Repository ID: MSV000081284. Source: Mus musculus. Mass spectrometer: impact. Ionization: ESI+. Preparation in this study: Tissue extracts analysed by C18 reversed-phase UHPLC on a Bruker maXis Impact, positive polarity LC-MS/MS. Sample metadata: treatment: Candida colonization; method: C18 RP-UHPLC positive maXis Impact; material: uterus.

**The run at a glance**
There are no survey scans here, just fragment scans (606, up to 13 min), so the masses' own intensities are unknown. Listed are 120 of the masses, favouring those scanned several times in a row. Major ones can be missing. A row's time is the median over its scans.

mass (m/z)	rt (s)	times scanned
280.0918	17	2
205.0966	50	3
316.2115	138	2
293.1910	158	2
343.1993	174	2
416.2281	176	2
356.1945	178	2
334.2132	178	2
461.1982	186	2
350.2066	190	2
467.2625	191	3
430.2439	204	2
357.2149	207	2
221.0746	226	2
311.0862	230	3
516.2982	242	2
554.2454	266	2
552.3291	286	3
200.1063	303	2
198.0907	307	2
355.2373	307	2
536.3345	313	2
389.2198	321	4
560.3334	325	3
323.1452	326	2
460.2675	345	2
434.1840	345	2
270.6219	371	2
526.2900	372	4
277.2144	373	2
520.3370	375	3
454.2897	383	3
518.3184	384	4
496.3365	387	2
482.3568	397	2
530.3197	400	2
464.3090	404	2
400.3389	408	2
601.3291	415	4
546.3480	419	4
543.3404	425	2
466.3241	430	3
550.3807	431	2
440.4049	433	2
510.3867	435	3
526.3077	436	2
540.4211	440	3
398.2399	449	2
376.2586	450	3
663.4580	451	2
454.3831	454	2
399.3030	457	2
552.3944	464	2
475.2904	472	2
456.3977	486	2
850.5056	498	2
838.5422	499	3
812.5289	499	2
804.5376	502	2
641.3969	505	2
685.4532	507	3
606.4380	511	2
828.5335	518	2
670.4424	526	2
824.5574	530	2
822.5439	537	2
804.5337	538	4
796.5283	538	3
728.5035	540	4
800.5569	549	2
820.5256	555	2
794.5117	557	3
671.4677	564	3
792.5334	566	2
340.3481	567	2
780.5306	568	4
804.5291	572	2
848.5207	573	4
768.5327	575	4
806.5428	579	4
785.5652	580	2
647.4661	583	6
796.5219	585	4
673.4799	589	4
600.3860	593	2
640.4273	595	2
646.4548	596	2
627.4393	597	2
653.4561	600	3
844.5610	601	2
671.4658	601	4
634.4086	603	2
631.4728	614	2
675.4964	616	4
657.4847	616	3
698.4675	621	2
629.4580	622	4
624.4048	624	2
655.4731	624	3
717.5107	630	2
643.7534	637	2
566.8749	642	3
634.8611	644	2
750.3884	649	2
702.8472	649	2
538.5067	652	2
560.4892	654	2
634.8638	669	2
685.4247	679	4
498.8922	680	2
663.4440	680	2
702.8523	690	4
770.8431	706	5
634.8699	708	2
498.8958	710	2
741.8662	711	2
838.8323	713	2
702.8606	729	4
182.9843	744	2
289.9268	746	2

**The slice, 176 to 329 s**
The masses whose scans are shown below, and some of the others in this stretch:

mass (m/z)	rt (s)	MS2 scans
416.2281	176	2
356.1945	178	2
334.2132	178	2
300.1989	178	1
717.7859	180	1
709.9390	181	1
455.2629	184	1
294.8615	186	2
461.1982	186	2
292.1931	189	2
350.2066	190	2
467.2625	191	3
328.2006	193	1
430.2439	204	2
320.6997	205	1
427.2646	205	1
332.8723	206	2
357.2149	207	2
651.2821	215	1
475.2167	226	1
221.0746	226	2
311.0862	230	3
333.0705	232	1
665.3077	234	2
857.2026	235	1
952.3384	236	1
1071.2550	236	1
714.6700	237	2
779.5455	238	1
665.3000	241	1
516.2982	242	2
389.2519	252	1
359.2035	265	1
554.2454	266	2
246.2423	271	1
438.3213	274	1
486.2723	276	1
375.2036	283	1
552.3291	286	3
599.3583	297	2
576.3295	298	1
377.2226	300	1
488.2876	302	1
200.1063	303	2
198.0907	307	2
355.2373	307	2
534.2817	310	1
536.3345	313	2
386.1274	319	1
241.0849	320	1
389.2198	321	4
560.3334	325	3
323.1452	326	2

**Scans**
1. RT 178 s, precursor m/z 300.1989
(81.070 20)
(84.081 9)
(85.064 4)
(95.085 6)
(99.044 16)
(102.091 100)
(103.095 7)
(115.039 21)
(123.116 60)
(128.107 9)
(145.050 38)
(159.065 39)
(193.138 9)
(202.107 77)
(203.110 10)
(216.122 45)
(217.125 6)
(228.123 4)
Likely magnesium adduct ion: MgC12H31NO4Na+.

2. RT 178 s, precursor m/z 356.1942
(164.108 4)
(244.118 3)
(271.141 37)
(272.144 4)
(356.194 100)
Ion C18H27N3NaO3+, likely [M+Na]+ of C18H27N3O3; structure open. Another ion of the same compound would help confirm this.

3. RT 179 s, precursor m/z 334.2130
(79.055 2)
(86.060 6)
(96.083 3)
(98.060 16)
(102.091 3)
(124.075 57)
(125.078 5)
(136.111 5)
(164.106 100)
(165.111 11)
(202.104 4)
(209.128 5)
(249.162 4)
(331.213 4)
Appears at about the same time as scan 2, and the two masses fit one molecule, C18H27N3O3, as [M+Na]+ there and [M+H]+ here. So this ion is probably C18H28N3O3+.
Annotated peaks:
- 86.060 C4H8NO+
- 98.060 C5H8NO+
- 124.075 C7H10NO+
- 136.111 C9H14N+
- 164.106 C10H14NO+
- 209.128 C11H17N2O2+
Candidates for C18H27N3O3 [M+H]+, with the chance of each:
- O=C1CCCN1C=CCC(CCN1CCCC1=O)N1CCCC1=O (in silico): 0.07
- O=C1CCCN1C1CC(N2CCCC2=O)CC(N2CCCC2=O)C1 (in silico): 0.03
- none of these: 0.90

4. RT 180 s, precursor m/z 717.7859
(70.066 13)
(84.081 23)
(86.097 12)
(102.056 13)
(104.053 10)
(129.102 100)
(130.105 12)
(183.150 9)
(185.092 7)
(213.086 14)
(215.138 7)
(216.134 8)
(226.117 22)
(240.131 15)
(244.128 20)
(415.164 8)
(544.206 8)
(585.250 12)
Fragments with one fitting formula: 86.097 C5H12N+, 84.081 C5H10N+, 70.066 C4H8N+.

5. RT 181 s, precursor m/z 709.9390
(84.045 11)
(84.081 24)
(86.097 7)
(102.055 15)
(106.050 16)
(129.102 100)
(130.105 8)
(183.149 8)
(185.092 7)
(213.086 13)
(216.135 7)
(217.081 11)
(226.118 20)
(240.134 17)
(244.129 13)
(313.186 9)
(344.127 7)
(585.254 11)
Fragments with one fitting formula: 102.055 C4H8NO2+, 86.097 C5H12N+, 84.081 C5H10N+, 84.045 C4H6NO+.

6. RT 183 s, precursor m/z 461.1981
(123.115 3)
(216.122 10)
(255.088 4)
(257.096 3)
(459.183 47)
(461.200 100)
Candidate ion formulas, none certain: C26H29N4O2S+, score 0.10.

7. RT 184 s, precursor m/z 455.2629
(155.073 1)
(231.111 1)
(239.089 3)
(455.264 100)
Ion formula probably C22H40NaO8+. A better scan would help confirm this.

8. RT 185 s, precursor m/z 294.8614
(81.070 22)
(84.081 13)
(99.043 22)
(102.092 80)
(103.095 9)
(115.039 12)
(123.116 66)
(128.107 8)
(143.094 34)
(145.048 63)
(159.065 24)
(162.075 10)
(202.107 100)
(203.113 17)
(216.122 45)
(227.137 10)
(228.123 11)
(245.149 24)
Fragments with one fitting formula: 84.081 C5H10N+, 81.070 C6H9+.

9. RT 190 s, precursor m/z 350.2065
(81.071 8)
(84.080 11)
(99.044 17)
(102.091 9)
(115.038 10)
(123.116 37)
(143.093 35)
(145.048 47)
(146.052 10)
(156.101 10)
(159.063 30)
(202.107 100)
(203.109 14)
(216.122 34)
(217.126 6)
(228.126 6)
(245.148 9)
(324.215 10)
Ion C18H28N3O4+, likely [M+H]+ of C18H27N3O4; structure open. A better scan would help confirm this.
Annotated peaks:
- 84.080 C5H10N+
- 99.044 C5H7O2+
- 102.091 C5H12NO+
- 115.038 C5H7O3+
- 123.116 C9H15+
- 145.048 C6H9O4+
- 156.101 C8H14NO2+
- 159.063 C7H11O4+
- 202.107 C9H16NO4+
- 216.122 C10H18NO4+
- 245.148 C11H21N2O4+
Candidates for C18H27N3O4 [M+H]+, with the chance of each:
- Leu-Ala-Phe, CC(C)CC(N)C(=O)NC(C)C(=O)NC(Cc1ccccc1)C(=O)O: 0.06
- Phe-Ala-Ile, CCC(C)C(NC(=O)C(C)NC(=O)C(N)Cc1ccccc1)C(=O)O: 0.06
- Phe-Ile-Ala, CCC(C)C(NC(=O)C(N)Cc1ccccc1)C(=O)NC(C)C(=O)O: 0.04
- Ala-Phe-Leu, CC(C)CC(NC(=O)C(Cc1ccccc1)NC(=O)C(C)N)C(=O)O: 0.04
- Phe-Leu-Ala, CC(C)CC(NC(=O)C(N)Cc1ccccc1)C(=O)NC(C)C(=O)O: 0.04
- none of these: 0.76

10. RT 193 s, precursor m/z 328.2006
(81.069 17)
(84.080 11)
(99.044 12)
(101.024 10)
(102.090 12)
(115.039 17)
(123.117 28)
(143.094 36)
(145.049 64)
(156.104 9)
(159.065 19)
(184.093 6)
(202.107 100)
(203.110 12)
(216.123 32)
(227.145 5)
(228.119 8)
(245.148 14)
Fragments with one fitting formula: 123.117 C9H15+, 84.080 C5H10N+.

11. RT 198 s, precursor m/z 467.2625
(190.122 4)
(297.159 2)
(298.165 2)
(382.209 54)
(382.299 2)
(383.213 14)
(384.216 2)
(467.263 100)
Ion formula probably C24H36N4NaO4+.
Annotated peaks:
- 190.122 C12H16NO+
- 467.263 C24H36N4NaO4+ (precursor)
Candidates for C24H36N4O4 [M+Na]+, with the chance of each:
- CCCNC(=O)N(C)CC1Oc2ncc(C3=CCCC3)cc2C(=O)N(C(C)CO)CC1C: 0.07
- CC(C)NC(=O)N1CCC(CC(=O)O)C(CCN2CC3CC(C2)c2cccc(=O)n2C3)C1: 0.04
- none of these: 0.89

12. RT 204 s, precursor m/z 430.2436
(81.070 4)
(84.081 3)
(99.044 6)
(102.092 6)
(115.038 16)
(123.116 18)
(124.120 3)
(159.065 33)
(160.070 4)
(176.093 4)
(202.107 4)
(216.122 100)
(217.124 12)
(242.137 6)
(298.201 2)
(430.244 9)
[M+H]+ of C21H35NO8, probably COC(=O)CCC(=O)OCCN1C(C)(C)CC(OC(=O)CCC(=O)OC)CC1(C)C.
Annotated peaks:
- 99.044 C5H7O2+
- 102.092 C5H12NO+
- 115.038 C5H7O3+ (*C(=O)CCC(=O)OC)
- 123.116 C9H15+
- 159.065 C7H11O4+ (*CCOC(=O)CCC(=O)OC)
- 202.107 C9H16NO4+
- 216.122 C10H18NO4+
- 242.137 C12H20NO4+
- 430.244 C21H36NO8+ (precursor)
Candidates for C21H35NO8 [M+H]+, with the chance of each:
- COC(=O)CCC(=O)OCCN1C(C)(C)CC(OC(=O)CCC(=O)OC)CC1(C)C: 0.78
- none of these: 0.22

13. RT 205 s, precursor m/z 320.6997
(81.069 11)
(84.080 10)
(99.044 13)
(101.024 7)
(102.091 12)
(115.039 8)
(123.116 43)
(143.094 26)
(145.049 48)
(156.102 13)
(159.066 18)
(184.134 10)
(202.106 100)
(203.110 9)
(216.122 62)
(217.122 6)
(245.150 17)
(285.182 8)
Fragments with one fitting formula: 84.080 C5H10N+.

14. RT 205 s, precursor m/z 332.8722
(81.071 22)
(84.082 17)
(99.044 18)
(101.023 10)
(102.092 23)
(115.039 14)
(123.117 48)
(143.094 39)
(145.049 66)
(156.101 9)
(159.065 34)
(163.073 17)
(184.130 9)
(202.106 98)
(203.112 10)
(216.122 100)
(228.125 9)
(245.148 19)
Fragments with one fitting formula: 123.117 C9H15+, 81.071 C6H9+.

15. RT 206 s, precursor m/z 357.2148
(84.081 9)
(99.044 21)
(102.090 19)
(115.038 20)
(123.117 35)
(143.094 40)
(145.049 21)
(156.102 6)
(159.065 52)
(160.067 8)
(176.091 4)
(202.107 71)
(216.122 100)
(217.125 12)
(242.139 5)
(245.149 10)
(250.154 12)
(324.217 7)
Fragments with one fitting formula: 156.102 C8H14NO2+, 123.117 C9H15+, 84.081 C5H10N+.

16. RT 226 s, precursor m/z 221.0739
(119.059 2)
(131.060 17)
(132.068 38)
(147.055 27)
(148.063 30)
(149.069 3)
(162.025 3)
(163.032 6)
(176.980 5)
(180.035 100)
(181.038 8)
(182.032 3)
Candidate ion formulas, none certain: C11H13N2OS+, score 0.83. Top candidate: [M+H]+ of C11H12N2OS. Under C11H13N2OS+: fragments: 163.032 C8H7N2S+, 147.055 C8H7N2O+, 131.060 C8H7N2+.

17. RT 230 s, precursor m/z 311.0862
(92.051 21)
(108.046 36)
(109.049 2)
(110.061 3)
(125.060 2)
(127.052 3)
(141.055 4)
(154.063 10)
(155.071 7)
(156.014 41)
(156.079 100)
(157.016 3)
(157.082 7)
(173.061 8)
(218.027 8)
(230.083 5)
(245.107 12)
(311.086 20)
Candidate ion formulas, none certain: C14H19N2O2S2+, score 0.29.

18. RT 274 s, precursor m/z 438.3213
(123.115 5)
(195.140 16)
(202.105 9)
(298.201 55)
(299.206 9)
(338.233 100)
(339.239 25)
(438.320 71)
Candidate ion formulas, none certain: C25H44NO5+, score 0.26.

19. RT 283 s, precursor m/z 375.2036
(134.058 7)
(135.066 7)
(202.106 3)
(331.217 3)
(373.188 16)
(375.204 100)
Ion formula probably C24H27N2O2+. A better scan would help confirm this.
Annotated peaks:
- 134.058 C8H8NO+
- 331.217 C23H27N2+ (loss of CO2)
- 375.204 C24H27N2O2+ (precursor)
Candidates for C24H26N2O2 [M+H]+, with the chance of each:
- 1,5-di(piperidin-1-yl)anthracene-9,10-dione, O=C1c2cccc(N3CCCCC3)c2C(=O)c2cccc(N3CCCCC3)c21: 0.07
- 1,8-di(piperidin-1-yl)anthracene-9,10-dione, O=C1c2cccc(N3CCCCC3)c2C(=O)c2c1cccc2N1CCCCC1: 0.04
- none of these: 0.89

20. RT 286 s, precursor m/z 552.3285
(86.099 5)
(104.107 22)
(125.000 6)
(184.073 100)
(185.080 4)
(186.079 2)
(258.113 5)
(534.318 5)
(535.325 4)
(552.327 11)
Tentatively the lipid LPC 18:2;O2 (C26H50NO9P, [M+H]+).
Annotated peaks:
- 104.107 C5H14NO+
- 125.000 C2H6O4P+
- 258.113 C15H16NO3+
- 534.318 C26H49NO8P+ (loss of H2O)
- 552.327 C26H51NO9P+ (precursor)

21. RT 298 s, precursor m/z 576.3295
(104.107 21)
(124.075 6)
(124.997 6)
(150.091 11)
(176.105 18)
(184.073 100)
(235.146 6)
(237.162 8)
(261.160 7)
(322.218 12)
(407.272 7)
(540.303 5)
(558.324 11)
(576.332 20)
Tentatively the lipid LPC 20:4;O2 (C28H50NO9P, [M+H]+).
Annotated peaks:
- 104.107 C5H14NO+
- 124.075 C7H10NO+
- 124.997 C2H6O4P+
- 150.091 C9H12NO+
- 176.105 C11H14NO+
- 322.218 C15H32NO6+
- 540.303 C28H47NO7P+ (loss of 2 H2O)
- 576.332 C28H51NO9P+ (precursor)

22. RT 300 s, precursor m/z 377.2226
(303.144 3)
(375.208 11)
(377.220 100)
Ion formula probably C24H29N2O2+. A better scan would help confirm this.

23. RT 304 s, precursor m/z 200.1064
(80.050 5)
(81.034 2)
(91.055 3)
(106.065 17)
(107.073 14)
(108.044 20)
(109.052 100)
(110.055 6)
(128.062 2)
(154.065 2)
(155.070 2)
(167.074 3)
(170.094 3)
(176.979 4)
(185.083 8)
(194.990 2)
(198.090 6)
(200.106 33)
Tentatively 3-(4-methylanilino)phenol, Cc1ccc(Nc2cccc(O)c2)cc1 or a related isomer (C13H13NO, [M+H]+).
Annotated peaks:
- 80.050 C5H6N+
- 106.065 C7H8N+ (loss of C6H6O)
- 108.044 C6H6NO+ (loss of C7H8)
- 200.106 C13H14NO+ (precursor)

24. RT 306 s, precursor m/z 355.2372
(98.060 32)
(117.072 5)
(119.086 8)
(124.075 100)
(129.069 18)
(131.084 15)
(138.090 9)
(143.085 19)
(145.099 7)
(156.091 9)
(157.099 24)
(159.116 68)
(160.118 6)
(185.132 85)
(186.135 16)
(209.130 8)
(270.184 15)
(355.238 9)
Ion formula probably C22H31N2O2+.
Annotated peaks:
- 98.060 C5H8NO+
- 119.086 C9H11+
- 124.075 C7H10NO+
- 129.069 C10H9+
- 131.084 C10H11+
- 138.090 C8H12NO+
- 143.085 C11H11+
- 145.099 C11H13+
- 157.099 C12H13+
- 159.116 C12H15+
- 185.132 C14H17+
- 209.130 C16H17+
- 270.184 C18H24NO+ (loss of C4H7NO)
- 355.238 C22H31N2O2+ (precursor)

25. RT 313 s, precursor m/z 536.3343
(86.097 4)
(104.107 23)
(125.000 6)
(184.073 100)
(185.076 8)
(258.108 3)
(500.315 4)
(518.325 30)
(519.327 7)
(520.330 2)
Ion C26H51NO8P+, likely [M+H]+ of C26H50NO8P; structure open. Class: Glycerophospholipids.
Annotated peaks:
- 86.097 C5H12N+
- 104.107 C5H14NO+
- 125.000 C2H6O4P+
- 518.325 C26H49NO7P+ (loss of H2O)

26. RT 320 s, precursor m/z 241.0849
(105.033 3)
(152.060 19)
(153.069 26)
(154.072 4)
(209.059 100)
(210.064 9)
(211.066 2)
[M+H]+ of C15H12O3, probably Methyl 2-benzoylbenzoate, COC(=O)c1ccccc1C(=O)c1ccccc1.
Annotated peaks:
- 153.069 C12H9+ (loss of C3H4O3)
- 209.059 C14H9O2+ (loss of CH4O)
Candidates for C15H12O3 [M+H]+, with the chance of each:
- Methyl 2-benzoylbenzoate, COC(=O)c1ccccc1C(=O)c1ccccc1: 0.78
- none of these: 0.22

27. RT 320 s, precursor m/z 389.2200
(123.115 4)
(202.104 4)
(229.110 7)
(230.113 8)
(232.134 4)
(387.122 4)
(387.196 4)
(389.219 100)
Ion formula probably C23H30N2NaO2+. A better scan would help confirm this.
Annotated peaks:
- 230.113 C12H17NNaO2+
- 232.134 C14H18NO2+
- 389.219 C23H30N2NaO2+ (precursor)

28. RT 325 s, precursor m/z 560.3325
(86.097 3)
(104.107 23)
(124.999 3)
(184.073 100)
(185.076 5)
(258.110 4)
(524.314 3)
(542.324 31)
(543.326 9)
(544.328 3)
Ion C28H51NO8P+, likely [M+H]+ of C28H50NO8P; structure open.
Annotated peaks:
- 104.107 C5H14NO+
- 542.324 C28H49NO7P+ (loss of H2O)

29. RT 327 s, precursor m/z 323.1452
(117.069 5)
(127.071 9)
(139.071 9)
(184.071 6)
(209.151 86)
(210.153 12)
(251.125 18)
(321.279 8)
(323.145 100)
Ion formula probably C15H24NaO6+.
Annotated peaks:
- 117.069 C9H9+
- 127.071 C5H12NaO2+
- 139.071 C6H12NaO2+
- 323.145 C15H24NaO6+ (precursor)
Candidates for C15H24O6 [M+Na]+, with the chance of each:
- 2-[2-(2-prop-2-enoyloxypropoxy)propoxy]propyl prop-2-enoate, C=CC(=O)OCC(C)OCC(C)OCC(C)OC(=O)C=C: 0.18
- C=CC(=O)OC(C)COCC(C)OCC(C)OC(=O)C=C: 0.11
- none of these: 0.71

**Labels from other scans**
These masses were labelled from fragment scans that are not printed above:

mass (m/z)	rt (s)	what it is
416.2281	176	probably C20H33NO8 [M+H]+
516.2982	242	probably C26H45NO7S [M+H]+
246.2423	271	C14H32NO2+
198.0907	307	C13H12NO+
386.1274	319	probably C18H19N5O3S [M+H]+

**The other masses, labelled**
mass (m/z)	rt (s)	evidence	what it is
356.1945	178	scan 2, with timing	probably [M+Na]+ of the molecule that gives 334.2132 (C18H27N3O3)
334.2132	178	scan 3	probably C18H27N3O3 [M+H]+
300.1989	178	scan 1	probably a magnesium adduct ion
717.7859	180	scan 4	unknown
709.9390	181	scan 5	unknown
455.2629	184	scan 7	tentatively C22H40NaO8+
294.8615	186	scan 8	unknown
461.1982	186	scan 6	unknown
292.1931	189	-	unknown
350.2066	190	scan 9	probably C18H27N3O4 [M+H]+
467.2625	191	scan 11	tentatively C24H36N4NaO4+
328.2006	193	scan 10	unknown
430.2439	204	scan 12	likely COC(=O)CCC(=O)OCCN1C(C)(C)CC(OC(=O)CCC(=O)OC)CC1(C)C, C21H35NO8 [M+H]+, usually a lab contaminant
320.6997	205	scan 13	unknown
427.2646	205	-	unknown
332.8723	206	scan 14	unknown
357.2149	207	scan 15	unknown
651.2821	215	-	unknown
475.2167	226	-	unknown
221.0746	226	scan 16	unknown
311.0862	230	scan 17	unknown
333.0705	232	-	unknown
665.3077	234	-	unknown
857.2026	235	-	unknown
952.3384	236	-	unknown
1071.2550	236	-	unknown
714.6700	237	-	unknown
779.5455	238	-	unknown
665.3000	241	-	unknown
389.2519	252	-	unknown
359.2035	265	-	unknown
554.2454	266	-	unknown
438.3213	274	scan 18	unknown
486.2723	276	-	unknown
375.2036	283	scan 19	tentatively C24H27N2O2+
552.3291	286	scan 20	tentatively LPC 18:2;O2, C26H50NO9P [M+H]+
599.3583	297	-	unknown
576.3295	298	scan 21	tentatively LPC 20:4;O2, C28H50NO9P [M+H]+
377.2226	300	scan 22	tentatively C24H29N2O2+
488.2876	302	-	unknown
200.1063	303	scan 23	tentatively 3-(4-methylanilino)phenol or an isomer, C13H13NO [M+H]+
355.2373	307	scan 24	tentatively C22H31N2O2+
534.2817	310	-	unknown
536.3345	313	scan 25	probably C26H50NO8P [M+H]+
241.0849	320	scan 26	likely Methyl 2-benzoylbenzoate, C15H12O3 [M+H]+, usually a lab contaminant
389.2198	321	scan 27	tentatively C23H30N2NaO2+
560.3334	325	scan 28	probably C28H50NO8P [M+H]+
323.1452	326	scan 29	tentatively C15H24NaO6+

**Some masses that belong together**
- At 178 s, 2 masses probably come from one molecule, C18H27N3O3: 334.2132 [M+H]+ and 356.1945 [M+Na]+.